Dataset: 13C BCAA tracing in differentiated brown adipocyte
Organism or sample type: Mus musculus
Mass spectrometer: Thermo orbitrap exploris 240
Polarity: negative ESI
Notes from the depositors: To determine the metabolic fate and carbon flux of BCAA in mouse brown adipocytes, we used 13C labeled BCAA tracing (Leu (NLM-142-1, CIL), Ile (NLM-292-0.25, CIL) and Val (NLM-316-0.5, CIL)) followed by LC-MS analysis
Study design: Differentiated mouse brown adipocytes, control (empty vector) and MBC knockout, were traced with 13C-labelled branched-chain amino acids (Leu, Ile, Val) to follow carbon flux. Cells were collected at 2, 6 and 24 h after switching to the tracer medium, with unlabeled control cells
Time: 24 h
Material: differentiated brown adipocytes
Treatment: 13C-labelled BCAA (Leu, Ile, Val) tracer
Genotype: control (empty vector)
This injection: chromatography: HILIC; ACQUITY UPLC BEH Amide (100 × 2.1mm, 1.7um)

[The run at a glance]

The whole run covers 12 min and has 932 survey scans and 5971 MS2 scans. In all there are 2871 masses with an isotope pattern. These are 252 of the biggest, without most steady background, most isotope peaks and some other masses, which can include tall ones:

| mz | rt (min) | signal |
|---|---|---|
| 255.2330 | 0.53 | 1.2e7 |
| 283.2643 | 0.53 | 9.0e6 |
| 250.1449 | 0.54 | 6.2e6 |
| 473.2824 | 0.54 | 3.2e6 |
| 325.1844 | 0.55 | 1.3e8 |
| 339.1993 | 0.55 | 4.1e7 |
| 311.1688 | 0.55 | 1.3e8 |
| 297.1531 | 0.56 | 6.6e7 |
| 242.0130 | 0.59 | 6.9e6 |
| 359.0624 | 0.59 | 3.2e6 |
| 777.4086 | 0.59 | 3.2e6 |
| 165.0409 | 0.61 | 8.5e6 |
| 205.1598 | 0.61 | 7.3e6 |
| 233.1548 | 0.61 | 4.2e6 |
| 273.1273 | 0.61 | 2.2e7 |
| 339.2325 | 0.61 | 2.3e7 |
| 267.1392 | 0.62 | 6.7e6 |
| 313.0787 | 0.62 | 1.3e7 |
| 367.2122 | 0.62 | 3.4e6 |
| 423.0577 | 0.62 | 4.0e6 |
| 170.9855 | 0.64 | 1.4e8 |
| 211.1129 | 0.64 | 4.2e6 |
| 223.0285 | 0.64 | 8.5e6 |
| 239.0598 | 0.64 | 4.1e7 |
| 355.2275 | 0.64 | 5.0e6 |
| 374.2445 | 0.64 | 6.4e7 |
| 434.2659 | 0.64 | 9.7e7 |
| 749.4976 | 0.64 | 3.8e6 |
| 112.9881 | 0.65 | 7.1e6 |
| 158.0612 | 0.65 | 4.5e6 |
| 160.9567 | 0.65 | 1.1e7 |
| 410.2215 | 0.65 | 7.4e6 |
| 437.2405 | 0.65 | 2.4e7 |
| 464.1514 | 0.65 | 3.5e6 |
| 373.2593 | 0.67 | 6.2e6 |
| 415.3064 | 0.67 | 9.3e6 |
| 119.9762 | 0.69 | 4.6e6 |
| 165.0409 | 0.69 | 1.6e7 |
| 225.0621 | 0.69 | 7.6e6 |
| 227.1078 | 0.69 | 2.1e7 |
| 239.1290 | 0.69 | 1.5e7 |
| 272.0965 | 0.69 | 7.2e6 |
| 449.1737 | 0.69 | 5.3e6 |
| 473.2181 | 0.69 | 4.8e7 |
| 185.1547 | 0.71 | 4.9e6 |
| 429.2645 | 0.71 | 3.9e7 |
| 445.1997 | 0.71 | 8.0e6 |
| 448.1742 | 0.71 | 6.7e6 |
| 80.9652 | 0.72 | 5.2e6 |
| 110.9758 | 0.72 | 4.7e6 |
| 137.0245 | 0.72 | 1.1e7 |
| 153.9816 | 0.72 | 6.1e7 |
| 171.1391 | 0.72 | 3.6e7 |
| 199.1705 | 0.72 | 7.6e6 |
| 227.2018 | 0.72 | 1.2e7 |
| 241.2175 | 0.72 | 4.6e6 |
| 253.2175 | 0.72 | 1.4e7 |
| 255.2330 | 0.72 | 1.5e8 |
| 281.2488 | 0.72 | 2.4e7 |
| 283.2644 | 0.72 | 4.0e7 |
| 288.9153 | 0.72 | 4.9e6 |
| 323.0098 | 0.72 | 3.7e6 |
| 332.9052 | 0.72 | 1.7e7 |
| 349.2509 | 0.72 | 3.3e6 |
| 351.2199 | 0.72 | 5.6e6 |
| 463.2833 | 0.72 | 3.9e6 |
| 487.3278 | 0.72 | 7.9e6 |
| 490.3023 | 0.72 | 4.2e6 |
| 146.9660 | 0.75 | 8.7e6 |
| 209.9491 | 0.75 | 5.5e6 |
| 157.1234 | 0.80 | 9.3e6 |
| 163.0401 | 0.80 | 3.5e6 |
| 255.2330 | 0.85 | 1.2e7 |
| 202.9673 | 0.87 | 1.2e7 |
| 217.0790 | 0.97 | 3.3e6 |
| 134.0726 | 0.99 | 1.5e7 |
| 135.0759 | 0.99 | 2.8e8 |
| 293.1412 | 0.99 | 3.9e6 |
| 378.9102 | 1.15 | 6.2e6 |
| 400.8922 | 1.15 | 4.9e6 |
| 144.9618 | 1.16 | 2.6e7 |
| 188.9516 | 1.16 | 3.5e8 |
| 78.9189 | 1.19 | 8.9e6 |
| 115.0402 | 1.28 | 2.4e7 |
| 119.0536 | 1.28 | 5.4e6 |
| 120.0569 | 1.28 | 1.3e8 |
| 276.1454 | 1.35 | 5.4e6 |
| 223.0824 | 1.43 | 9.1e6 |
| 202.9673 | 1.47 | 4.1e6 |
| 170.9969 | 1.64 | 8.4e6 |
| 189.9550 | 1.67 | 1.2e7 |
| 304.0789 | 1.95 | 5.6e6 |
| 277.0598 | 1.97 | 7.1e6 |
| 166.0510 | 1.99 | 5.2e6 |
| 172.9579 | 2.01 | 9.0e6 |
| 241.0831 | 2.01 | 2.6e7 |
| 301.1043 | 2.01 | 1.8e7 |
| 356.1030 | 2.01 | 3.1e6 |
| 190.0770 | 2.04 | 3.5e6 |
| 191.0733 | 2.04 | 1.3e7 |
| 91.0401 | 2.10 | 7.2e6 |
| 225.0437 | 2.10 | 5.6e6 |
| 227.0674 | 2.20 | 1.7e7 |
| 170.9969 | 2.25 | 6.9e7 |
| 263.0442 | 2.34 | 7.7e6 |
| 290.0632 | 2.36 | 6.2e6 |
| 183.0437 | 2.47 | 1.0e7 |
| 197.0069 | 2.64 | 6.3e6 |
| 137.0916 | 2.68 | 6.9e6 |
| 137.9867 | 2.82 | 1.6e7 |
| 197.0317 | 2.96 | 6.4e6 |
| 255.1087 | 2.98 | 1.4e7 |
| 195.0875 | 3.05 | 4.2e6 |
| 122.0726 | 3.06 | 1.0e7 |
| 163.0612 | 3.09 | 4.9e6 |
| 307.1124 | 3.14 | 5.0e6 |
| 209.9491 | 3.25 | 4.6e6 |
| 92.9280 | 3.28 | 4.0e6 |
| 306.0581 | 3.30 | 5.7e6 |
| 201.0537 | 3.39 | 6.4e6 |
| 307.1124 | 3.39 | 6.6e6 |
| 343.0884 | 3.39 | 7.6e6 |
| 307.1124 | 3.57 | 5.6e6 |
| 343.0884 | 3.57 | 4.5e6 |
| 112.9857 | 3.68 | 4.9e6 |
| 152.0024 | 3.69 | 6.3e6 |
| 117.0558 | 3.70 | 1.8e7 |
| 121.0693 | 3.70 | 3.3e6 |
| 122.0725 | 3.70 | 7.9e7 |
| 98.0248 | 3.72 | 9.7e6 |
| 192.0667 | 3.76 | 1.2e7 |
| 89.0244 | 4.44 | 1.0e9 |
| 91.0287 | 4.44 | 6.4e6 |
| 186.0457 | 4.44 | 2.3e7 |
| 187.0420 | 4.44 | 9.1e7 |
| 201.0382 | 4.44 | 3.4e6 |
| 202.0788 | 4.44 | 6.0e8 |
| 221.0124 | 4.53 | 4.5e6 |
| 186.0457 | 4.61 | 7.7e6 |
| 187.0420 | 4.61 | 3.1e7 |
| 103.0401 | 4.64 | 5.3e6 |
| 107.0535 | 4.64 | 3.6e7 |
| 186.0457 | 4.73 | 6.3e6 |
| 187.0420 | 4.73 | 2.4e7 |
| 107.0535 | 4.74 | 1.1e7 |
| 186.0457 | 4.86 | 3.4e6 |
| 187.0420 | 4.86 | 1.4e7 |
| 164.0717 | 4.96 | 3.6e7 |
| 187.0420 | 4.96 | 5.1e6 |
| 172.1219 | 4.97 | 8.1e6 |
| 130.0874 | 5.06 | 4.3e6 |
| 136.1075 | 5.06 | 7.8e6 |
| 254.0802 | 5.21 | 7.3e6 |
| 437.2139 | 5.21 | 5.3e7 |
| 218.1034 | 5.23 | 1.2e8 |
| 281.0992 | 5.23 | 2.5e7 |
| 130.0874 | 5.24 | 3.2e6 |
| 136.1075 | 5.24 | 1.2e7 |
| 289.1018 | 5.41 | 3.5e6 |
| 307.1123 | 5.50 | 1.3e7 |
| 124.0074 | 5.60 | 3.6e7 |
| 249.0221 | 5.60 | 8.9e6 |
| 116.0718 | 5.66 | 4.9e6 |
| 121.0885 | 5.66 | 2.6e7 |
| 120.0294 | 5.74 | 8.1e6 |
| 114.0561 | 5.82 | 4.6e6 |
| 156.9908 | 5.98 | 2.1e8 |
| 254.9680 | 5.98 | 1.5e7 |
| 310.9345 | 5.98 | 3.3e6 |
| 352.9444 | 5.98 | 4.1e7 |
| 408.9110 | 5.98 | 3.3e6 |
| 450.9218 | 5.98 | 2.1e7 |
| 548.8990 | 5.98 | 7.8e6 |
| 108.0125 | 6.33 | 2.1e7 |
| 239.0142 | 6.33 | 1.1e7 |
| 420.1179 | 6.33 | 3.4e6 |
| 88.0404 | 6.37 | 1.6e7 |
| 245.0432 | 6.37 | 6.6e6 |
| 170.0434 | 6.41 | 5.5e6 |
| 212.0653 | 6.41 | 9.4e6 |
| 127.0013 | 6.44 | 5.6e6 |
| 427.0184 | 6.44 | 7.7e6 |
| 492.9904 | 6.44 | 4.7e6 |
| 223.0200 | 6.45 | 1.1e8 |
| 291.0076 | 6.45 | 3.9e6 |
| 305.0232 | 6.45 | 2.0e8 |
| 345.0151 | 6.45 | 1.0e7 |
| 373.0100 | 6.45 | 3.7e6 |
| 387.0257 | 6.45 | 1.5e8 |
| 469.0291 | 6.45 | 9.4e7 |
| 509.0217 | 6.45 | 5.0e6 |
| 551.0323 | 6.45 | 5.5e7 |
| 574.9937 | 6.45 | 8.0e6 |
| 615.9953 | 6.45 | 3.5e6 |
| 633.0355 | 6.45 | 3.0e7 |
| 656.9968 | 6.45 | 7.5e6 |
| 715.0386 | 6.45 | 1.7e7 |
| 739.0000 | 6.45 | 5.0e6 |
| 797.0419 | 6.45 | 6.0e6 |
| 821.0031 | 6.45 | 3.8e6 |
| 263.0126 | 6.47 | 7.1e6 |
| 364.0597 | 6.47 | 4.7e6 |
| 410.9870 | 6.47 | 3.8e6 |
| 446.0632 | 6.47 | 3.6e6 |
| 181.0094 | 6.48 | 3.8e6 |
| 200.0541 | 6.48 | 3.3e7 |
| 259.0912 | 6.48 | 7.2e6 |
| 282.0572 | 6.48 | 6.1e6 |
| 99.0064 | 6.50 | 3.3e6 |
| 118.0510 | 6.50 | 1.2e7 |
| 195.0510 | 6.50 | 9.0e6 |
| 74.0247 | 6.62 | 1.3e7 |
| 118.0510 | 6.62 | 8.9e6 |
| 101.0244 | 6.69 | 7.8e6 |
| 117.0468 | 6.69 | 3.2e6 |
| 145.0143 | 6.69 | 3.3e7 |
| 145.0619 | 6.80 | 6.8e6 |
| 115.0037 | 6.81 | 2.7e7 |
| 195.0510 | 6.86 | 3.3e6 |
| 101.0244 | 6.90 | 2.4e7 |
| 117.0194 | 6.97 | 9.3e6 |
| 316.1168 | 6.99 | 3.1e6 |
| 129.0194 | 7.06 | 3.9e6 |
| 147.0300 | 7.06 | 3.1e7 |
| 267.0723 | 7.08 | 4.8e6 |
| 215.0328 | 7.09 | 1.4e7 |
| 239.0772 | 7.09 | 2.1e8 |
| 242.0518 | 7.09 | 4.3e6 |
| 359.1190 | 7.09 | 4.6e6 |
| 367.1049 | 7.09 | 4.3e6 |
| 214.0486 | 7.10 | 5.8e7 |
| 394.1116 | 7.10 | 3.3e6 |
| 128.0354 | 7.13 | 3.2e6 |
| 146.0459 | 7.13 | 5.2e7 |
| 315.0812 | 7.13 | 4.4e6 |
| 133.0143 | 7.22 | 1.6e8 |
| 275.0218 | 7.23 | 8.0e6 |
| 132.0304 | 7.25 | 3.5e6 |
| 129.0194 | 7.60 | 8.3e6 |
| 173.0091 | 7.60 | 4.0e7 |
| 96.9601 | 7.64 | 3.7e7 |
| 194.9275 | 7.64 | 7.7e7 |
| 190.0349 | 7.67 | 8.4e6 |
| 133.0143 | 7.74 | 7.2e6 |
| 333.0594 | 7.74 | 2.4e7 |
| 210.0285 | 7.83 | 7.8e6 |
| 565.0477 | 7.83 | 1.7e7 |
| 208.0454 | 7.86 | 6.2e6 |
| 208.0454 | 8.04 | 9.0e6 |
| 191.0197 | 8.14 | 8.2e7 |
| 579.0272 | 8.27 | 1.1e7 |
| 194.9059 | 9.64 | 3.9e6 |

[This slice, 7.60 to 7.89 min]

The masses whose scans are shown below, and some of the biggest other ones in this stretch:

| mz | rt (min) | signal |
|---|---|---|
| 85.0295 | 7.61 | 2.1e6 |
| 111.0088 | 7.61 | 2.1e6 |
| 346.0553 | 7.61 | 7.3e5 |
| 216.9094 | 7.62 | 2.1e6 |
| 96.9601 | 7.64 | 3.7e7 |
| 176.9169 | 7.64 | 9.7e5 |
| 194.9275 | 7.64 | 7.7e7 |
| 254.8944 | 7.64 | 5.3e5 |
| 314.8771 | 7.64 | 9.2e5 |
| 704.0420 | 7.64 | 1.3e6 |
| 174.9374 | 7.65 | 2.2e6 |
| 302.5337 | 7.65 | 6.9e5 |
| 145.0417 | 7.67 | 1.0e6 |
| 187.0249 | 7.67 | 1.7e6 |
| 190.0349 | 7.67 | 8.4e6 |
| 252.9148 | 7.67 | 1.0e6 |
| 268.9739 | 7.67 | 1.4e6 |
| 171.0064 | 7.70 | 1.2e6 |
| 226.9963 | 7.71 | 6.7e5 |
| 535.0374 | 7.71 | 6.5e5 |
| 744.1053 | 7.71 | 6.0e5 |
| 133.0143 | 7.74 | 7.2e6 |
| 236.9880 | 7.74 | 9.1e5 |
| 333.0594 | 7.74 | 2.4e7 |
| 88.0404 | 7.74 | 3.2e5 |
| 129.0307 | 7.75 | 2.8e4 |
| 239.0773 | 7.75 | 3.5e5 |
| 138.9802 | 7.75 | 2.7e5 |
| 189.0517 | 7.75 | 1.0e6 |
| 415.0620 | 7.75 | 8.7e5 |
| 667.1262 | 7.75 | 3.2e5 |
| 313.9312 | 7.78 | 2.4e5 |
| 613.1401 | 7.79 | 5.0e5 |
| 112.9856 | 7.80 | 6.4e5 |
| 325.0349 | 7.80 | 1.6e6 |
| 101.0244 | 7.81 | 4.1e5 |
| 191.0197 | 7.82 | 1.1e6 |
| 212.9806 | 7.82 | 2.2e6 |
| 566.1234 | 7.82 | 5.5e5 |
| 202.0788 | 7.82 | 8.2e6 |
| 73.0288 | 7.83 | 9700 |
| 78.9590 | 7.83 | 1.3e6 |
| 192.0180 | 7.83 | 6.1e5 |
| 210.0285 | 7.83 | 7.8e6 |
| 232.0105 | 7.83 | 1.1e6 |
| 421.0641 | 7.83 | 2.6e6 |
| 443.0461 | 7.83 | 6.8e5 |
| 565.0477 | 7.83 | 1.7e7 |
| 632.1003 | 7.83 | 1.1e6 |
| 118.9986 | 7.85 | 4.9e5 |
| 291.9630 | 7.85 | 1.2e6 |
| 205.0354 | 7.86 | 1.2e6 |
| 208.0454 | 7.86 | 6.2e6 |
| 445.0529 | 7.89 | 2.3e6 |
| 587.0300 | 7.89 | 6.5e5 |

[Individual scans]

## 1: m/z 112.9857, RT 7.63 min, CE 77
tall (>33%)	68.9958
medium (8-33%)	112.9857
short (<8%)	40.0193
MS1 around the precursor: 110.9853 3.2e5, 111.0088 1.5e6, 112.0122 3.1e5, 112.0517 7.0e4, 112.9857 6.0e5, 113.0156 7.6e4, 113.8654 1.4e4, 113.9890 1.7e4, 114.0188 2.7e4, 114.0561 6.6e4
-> Likely Trifluoroacetic acid, O=C(O)C(F)(F)F (C2HF3O2, [M-H]-). Estimated probability 0.82. Likely class: Carboxylic acids and derivatives.
Peak formulas, by exact mass:
  68.9958 CF3- (loss of CO2)
  112.9857 precursor
Chance of each structure for C2HF3O2 [M-H]-:
  0.82 Trifluoroacetic acid, O=C(O)C(F)(F)F
  0.18 not listed

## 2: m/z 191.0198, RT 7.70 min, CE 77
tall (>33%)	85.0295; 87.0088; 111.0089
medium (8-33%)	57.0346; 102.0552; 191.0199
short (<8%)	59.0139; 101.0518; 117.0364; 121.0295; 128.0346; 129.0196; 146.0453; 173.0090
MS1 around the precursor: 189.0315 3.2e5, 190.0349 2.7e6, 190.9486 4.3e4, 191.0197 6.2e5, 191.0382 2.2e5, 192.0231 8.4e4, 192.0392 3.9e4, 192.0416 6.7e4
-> Putatively Citric acid (C6H8O7, [M-H]-): O=C(O)CC(O)(CC(=O)O)C(=O)O. Class: Carboxylic acids and derivatives.
Peak formulas, by exact mass:
  57.0346 C3H5O-
  85.0295 C4H5O2-
  87.0088 C3H3O3-
  111.0089 C5H3O3- (loss of CH4O4)
  129.0196 C5H5O4- (loss of CH2O3)
  173.0090 C6H5O6- (loss of H2O)
  191.0199 precursor

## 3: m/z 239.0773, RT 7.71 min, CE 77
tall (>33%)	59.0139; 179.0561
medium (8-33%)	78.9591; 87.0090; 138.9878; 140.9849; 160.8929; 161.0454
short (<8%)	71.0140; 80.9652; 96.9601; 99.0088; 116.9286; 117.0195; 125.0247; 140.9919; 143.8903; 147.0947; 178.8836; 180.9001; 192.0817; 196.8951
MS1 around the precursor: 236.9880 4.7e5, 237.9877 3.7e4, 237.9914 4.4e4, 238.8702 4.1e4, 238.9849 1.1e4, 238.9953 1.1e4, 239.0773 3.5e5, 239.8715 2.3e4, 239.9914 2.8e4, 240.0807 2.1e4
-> Ion formula C8H15O8-; adduct and structure open. Estimated probability 1.00.
Peak formulas, by exact mass:
  59.0139 C2H3O2-
  71.0140 C3H3O2-
  87.0090 C3H3O3-
  99.0088 C4H3O3-
  117.0195 C4H5O4-
  125.0247 C6H5O3-
  161.0454 C6H9O5- (loss of C2H6O3)
  179.0561 C6H11O6- (loss of C2H4O2)

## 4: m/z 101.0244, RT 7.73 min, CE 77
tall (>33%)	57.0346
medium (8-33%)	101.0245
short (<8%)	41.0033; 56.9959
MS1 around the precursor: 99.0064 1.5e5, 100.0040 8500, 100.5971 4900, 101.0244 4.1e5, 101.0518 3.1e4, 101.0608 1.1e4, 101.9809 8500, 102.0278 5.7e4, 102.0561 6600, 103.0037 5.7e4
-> Ion formula C4H5O3-; adduct and structure open. Estimated probability 1.00.
Peak formulas, by exact mass:
  41.0033 C2HO- (loss of C2H4O2)
  57.0346 C3H5O- (loss of CO2)
  101.0245 precursor

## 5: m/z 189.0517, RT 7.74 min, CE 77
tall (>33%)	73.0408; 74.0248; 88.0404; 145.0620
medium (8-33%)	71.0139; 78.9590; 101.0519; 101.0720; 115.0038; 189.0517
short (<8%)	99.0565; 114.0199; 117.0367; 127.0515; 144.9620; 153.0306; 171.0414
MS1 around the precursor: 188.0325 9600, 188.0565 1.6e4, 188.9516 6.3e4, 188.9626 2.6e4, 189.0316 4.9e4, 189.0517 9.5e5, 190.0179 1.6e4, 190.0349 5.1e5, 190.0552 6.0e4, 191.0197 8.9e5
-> Likely Glycyl-dl-aspartic acid, NCC(=O)NC(CC(=O)O)C(=O)O or a close isomer (C6H10N2O5, [M-H]-). Estimated probability 0.74. Likely class: Carboxylic acids and derivatives.
Peak formulas, by exact mass:
  71.0139 C3H3O2-
  73.0408 C2H5N2O-
  74.0248 C2H4NO2-
  88.0404 C3H6NO2-
  101.0720 C4H9N2O- (loss of C2O4)
  115.0038 C4H3O4- (loss of C2H6N2O)
  145.0620 C5H9N2O3- (loss of CO2)
  171.0414 C6H7N2O4- (loss of H2O)
  189.0517 precursor

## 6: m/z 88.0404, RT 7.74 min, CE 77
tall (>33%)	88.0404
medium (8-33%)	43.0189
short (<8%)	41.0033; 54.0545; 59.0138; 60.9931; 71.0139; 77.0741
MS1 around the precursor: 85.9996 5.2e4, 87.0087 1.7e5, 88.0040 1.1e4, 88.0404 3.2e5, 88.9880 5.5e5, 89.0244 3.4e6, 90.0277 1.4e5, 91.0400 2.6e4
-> Likely formula C3H7NO2 ([M-H]-, ion C3H6NO2-). Estimated probability 0.98.
Peak formulas, by exact mass:
  41.0033 C2HO- (loss of CH5NO)
  43.0189 C2H3O- (loss of CH3NO)
  59.0138 C2H3O2- (loss of CH3N)
  71.0139 C3H3O2- (loss of NH3)
  88.0404 precursor
Chance of each structure for C3H7NO2 [M-H]-:
  0.25 Alanine, CC(N)C(=O)O
  0.11 Lactamide, CC(O)C(N)=O
  0.05 Sarcosine, CNCC(=O)O
  0.05 beta-Alanine, NCCC(=O)O
  0.54 not listed

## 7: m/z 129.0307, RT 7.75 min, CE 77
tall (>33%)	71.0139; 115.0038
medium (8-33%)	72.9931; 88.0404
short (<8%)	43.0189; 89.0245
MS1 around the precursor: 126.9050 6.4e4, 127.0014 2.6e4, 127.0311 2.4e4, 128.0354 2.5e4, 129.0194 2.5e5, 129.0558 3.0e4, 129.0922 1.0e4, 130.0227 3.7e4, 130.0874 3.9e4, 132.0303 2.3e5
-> Ion formula probably C4H5N2O3-. This ion alone may not settle the call. Much of the strong signal is not assigned to this ion. The spectrum may be mixed.

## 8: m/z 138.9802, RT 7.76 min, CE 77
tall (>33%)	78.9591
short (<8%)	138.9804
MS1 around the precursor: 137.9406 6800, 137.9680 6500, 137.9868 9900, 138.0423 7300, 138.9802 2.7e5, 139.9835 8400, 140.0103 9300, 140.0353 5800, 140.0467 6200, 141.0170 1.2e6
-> Ion formula C2H4O5P-; adduct and structure open. Estimated probability 1.00.
Peak formulas, by exact mass:
  78.9591 O3P- (loss of C2H4O2)
  138.9804 precursor

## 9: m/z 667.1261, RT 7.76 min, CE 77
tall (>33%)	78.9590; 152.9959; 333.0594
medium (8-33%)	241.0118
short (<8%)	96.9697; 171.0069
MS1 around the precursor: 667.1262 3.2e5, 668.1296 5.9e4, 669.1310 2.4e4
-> Ion formula probably C18H37O22P2-. Estimated probability 0.52.
Peak formulas, by exact mass:
  78.9590 O3P-
  96.9697 H2O4P-
  152.9959 C3H6O5P-
  241.0118 C6H10O8P-
  333.0594 C9H18O11P-

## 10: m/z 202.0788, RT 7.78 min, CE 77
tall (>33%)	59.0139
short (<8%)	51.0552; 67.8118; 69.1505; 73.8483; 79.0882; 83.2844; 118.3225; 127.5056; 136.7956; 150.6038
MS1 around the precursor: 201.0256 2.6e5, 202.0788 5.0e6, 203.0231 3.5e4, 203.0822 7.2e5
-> Ion formula C12H13NP-; adduct and structure open. May be an in-source fragment. Much of the strong signal is not assigned to this ion.

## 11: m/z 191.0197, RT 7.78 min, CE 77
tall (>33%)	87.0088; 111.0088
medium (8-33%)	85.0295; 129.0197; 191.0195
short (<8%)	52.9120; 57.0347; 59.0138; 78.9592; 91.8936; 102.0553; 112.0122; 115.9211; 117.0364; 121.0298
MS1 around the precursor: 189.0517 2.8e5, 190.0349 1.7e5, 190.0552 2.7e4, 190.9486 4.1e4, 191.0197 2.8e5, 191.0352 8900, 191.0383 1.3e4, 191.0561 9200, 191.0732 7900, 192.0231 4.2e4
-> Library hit: Citric acid; C6H8O7; [M-H]-; O=C(O)CC(O)(CC(=O)O)C(=O)O. Class: Organic acids and derivatives / Carboxylic acids and derivatives.
Peak formulas, by exact mass:
  57.0347 C3H5O-
  85.0295 C4H5O2-
  87.0088 C3H3O3-
  111.0088 C5H3O3- (loss of CH4O4)
  129.0197 C5H5O4- (loss of CH2O3)
  191.0195 precursor

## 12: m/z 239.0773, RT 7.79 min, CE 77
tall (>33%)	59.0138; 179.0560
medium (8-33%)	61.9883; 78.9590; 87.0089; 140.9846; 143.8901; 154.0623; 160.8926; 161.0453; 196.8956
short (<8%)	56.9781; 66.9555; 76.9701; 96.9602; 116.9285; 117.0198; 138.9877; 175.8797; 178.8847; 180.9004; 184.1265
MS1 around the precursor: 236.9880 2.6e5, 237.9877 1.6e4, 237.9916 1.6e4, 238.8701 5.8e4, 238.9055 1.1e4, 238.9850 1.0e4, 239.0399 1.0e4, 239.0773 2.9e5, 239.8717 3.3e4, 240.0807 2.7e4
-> Ion formula C8H15O8-; adduct and structure open. Estimated probability 1.00.
Peak formulas, by exact mass:
  59.0138 C2H3O2-
  87.0089 C3H3O3-
  117.0198 C4H5O4-
  161.0453 C6H9O5- (loss of C2H6O3)
  179.0560 C6H11O6- (loss of C2H4O2)

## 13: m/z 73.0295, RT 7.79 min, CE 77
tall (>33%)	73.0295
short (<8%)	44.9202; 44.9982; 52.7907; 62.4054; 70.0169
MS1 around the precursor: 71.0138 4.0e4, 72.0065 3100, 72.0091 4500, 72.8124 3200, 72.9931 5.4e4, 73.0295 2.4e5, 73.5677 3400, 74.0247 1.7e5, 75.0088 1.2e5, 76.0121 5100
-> Ion formula C3H5O2-; adduct and structure open.

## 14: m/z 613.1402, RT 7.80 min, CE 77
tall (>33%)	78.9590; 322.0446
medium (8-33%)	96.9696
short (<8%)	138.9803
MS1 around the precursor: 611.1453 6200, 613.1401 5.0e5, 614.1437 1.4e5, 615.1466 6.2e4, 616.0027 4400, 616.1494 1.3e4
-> Likely CMP-N-acetyl-beta-neuraminate, CC(=O)NC1C(O)CC(OP(=O)(O)OCC2OC(n3ccc(N)nc3=O)C(O)C2O)(C(=O)O)OC1C(O)C(O)CO (C20H31N4O16P, [M-H]-). Estimated probability 0.76. Likely class: Pyrimidine nucleotides.
Peak formulas, by exact mass:
  78.9590 O3P- metaphosphate
  96.9696 H2O4P- dihydrogen phosphate
  322.0446 C9H13N3O8P- (*OP(=O)(O)OCC1OC(n2ccc(N)nc2=O)C(O)C1O)
Chance of each structure for C20H31N4O16P [M-H]-:
  0.76 CMP-N-acetyl-beta-neuraminate, CC(=O)NC1C(O)CC(OP(=O)(O)OCC2OC(n3ccc(N)nc3=O)C(O)C2O)(C(=O)O)OC1C(O)C(O)CO
  0.24 not listed

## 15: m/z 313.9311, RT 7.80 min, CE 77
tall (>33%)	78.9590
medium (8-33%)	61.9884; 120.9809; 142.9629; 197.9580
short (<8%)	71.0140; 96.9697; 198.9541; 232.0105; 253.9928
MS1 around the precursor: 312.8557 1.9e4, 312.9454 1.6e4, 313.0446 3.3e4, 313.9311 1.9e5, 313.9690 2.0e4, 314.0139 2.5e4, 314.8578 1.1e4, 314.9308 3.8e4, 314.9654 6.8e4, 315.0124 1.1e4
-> Reads as inorganic or metal-containing ion. Estimated probability 0.80.

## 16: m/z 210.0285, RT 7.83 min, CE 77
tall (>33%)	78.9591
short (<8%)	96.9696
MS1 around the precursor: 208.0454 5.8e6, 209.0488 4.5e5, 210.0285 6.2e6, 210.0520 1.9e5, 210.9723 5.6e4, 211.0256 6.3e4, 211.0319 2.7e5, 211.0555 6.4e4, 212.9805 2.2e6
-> Likely Phosphocreatine, CN(CC(=O)O)C(=N)NP(=O)(O)O (C4H10N3O5P, [M-H]-). Estimated probability 0.79. Likely class: Carboxylic acids and derivatives.
Peak formulas, by exact mass:
  78.9591 O3P- metaphosphate
Chance of each structure for C4H10N3O5P [M-H]-:
  0.79 Phosphocreatine, CN(CC(=O)O)C(=N)NP(=O)(O)O
  0.03 CC(NC(=N)NP(=O)(O)O)C(=O)O (in silico)
  0.18 not listed

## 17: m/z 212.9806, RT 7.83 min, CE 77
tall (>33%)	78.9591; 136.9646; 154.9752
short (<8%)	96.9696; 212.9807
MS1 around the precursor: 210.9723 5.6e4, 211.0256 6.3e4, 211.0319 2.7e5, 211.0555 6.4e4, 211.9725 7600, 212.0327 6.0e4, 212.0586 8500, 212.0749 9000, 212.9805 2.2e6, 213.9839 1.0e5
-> Likely formula C4H7O8P ([M-H]-, ion C4H6O8P-). Estimated probability 1.00. Likely class: Organic phosphoric acids and derivatives.
Peak formulas, by exact mass:
  78.9591 O3P-
  96.9696 H2O4P-
  136.9646 C2H2O5P- (loss of C2H4O3)
  154.9752 C2H4O6P- (loss of C2H2O2)
  212.9807 precursor
Chance of each structure for C4H7O8P [M-H]-:
  0.49 2-[carboxymethoxy(hydroxy)phosphoryl]oxyacetic acid, O=C(O)COP(=O)(O)OCC(=O)O
  0.22 [hydroxy-(2-hydroxyacetyl)oxyphosphoryl] 2-hydroxyacetate, O=C(CO)OP(=O)(O)OC(=O)CO
  0.29 not listed

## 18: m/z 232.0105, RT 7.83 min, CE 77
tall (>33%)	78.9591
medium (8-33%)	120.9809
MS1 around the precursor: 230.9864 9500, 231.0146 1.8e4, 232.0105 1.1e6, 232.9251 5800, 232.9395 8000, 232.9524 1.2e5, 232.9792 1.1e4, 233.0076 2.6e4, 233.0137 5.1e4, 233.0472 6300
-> Comes out with scan 16, and the two masses fit one molecule, C4H10N3O5P, as [M-H]- there and [M+Na-2H]- here. Likely Phosphocreatine, CN(CC(=O)O)C(=N)NP(=O)(O)O (C4H10N3O5P, [M+Na-2H]-). Estimated probability 0.80. Likely class: Carboxylic acids and derivatives. This ion alone may not settle the call.
Peak formulas, by exact mass:
  78.9591 O3P- metaphosphate

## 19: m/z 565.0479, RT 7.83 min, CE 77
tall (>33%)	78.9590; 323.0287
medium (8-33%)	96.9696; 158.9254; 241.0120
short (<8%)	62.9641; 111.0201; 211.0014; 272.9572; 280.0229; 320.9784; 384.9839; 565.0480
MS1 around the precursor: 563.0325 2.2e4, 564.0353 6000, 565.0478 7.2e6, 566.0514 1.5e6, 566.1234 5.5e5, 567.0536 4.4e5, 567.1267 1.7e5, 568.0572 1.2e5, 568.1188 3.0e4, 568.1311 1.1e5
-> Putatively Uridine diphosphate glucose (C15H24N2O17P2, [M-H]-): O=P(O)(OC1OC(CO)C(O)C(O)C1O)OP(=O)(O)OCC1OC(n2ccc(=O)[nH]c2=O)C(O)C1O Regioisomers cannot be ruled out by MS2. Class: Nucleosides, nucleotides, and analogues > Pyrimidine nucleotides.
Peak formulas, by exact mass:
  78.9590 O3P-
  96.9696 H2O4P-
  111.0201 C4H3N2O2-
  211.0014 C5H8O7P-
  241.0120 C6H10O8P-
  272.9572 C5H7O9P2-
  280.0229 C8H11NO8P-
  320.9784 C6H11O11P2-
  323.0287 C9H12N2O9P-
  384.9839 C9H11N2O11P2-
  565.0480 precursor

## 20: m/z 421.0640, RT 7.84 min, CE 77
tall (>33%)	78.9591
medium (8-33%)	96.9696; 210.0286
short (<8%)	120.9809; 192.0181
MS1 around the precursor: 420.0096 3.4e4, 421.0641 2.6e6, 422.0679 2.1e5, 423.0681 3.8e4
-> Elutes with scan 16, and together they fit one molecule, C4H10N3O5P, as [M-H]- there and [2M-H]- here. Going by this scan only: Reads as inorganic or metal-containing ion. Estimated probability 0.80.

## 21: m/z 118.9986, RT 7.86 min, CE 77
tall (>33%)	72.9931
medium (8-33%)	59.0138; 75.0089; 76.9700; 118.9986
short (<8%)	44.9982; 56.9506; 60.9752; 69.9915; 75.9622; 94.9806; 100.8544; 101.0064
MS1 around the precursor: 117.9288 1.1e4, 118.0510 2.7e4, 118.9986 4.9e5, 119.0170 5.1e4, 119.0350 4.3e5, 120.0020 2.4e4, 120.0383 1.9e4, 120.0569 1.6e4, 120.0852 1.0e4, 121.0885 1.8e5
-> Ion formula C3H3O5-; adduct and structure open. Estimated probability 1.00.
Peak formulas, by exact mass:
  72.9931 C2HO3- (loss of CH2O2)
  75.0089 C2H3O3- (loss of CO2)
  118.9986 precursor

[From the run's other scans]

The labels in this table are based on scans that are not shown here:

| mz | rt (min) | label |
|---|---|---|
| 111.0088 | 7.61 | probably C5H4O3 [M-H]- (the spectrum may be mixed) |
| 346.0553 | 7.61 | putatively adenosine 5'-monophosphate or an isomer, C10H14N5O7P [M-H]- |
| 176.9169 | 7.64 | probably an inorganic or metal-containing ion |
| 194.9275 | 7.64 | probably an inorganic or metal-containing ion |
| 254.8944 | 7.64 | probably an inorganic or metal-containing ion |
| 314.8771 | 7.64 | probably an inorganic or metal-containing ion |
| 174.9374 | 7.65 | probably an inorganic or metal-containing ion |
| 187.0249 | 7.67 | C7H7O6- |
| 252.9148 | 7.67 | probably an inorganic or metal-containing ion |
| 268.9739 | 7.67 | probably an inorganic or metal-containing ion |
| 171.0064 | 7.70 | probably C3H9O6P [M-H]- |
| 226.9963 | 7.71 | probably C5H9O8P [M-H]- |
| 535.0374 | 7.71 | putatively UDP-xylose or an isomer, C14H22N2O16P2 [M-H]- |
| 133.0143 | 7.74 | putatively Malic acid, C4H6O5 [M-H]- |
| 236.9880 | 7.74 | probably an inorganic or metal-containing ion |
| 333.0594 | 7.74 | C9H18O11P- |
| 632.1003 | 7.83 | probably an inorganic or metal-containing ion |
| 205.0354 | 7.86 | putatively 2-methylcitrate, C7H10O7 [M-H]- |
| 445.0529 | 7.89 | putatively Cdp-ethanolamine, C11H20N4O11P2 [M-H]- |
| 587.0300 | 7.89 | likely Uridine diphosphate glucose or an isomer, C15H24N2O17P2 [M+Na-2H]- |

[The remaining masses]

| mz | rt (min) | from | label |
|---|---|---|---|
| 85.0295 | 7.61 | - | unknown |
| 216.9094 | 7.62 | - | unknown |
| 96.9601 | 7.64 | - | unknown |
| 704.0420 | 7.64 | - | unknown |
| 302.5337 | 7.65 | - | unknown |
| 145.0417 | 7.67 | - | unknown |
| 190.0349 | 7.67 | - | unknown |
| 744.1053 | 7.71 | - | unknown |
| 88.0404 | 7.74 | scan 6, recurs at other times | probably C3H7NO2 [M-H]- (perhaps background, or a peak's tail) |
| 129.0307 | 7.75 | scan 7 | tentatively C4H5N2O3- (the spectrum may be mixed) |
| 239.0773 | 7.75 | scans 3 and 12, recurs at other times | C8H15O8- (perhaps background, or a peak's tail) |
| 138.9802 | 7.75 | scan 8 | C2H4O5P- |
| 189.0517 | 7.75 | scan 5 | likely Glycyl-dl-aspartic acid or an isomer, C6H10N2O5 [M-H]- |
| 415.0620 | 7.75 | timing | probably [M-H+CH3COONa]- of the molecule that gives 333.0594 (C9H19O11P) |
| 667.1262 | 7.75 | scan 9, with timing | probably [2M-H]- of the molecule that gives 333.0594 (C9H19O11P) |
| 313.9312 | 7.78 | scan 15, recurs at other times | probably an inorganic or metal-containing ion (perhaps background, or a peak's tail) |
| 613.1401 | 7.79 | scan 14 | likely CMP-N-acetyl-beta-neuraminate, C20H31N4O16P [M-H]- |
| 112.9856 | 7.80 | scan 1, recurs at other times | likely Trifluoroacetic acid, C2HF3O2 [M-H]-, usually a lab contaminant (perhaps background, or a peak's tail) |
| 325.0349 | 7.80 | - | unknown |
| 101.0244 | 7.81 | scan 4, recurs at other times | C4H5O3- (perhaps background, or a peak's tail) |
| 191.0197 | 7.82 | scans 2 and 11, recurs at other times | putatively Citric acid, C6H8O7 [M-H]- (perhaps background, or a peak's tail) |
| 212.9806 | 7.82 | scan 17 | probably C4H7O8P [M-H]- |
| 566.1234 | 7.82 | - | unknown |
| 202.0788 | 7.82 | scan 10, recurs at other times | probably C12H13NP- (the spectrum may be mixed) (perhaps background, or a peak's tail) |
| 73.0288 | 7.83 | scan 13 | probably C3H5O2- |
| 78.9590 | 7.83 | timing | probably an in-source fragment of the molecule that gives 565.0477 (putatively Uridine diphosphate glucose or an isomer) |
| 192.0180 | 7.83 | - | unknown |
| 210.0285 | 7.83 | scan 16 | likely Phosphocreatine, C4H10N3O5P [M-H]- |
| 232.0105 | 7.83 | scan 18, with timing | probably [M+Na-2H]- of the molecule that gives 210.0285 (likely Phosphocreatine) |
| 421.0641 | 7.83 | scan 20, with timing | probably [2M-H]- of the molecule that gives 210.0285 (likely Phosphocreatine) |
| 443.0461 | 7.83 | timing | probably [2M+Na-2H]- of the molecule that gives 210.0285 (likely Phosphocreatine) |
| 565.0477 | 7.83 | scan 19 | putatively Uridine diphosphate glucose or an isomer, C15H24N2O17P2 [M-H]- |
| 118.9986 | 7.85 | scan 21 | C3H3O5- |
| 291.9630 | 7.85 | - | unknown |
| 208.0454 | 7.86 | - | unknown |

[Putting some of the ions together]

- At 7.74 min, 3 masses probably come from one molecule, C9H19O11P: 333.0594 [M-H]-, 415.0620 [M-H+CH3COONa]- and 667.1262 [2M-H]-.
- At 7.83 min, 2 masses probably come from one molecule, putatively Uridine diphosphate glucose or an isomer (C15H24N2O17P2): 565.0477 [M-H]- and 78.9590 fragment.
- At 7.83 min, 4 masses probably come from one molecule, likely Phosphocreatine (C4H10N3O5P): 210.0285 [M-H]-, 232.0105 [M+Na-2H]-, 421.0641 [2M-H]- and 443.0461 [2M+Na-2H]-.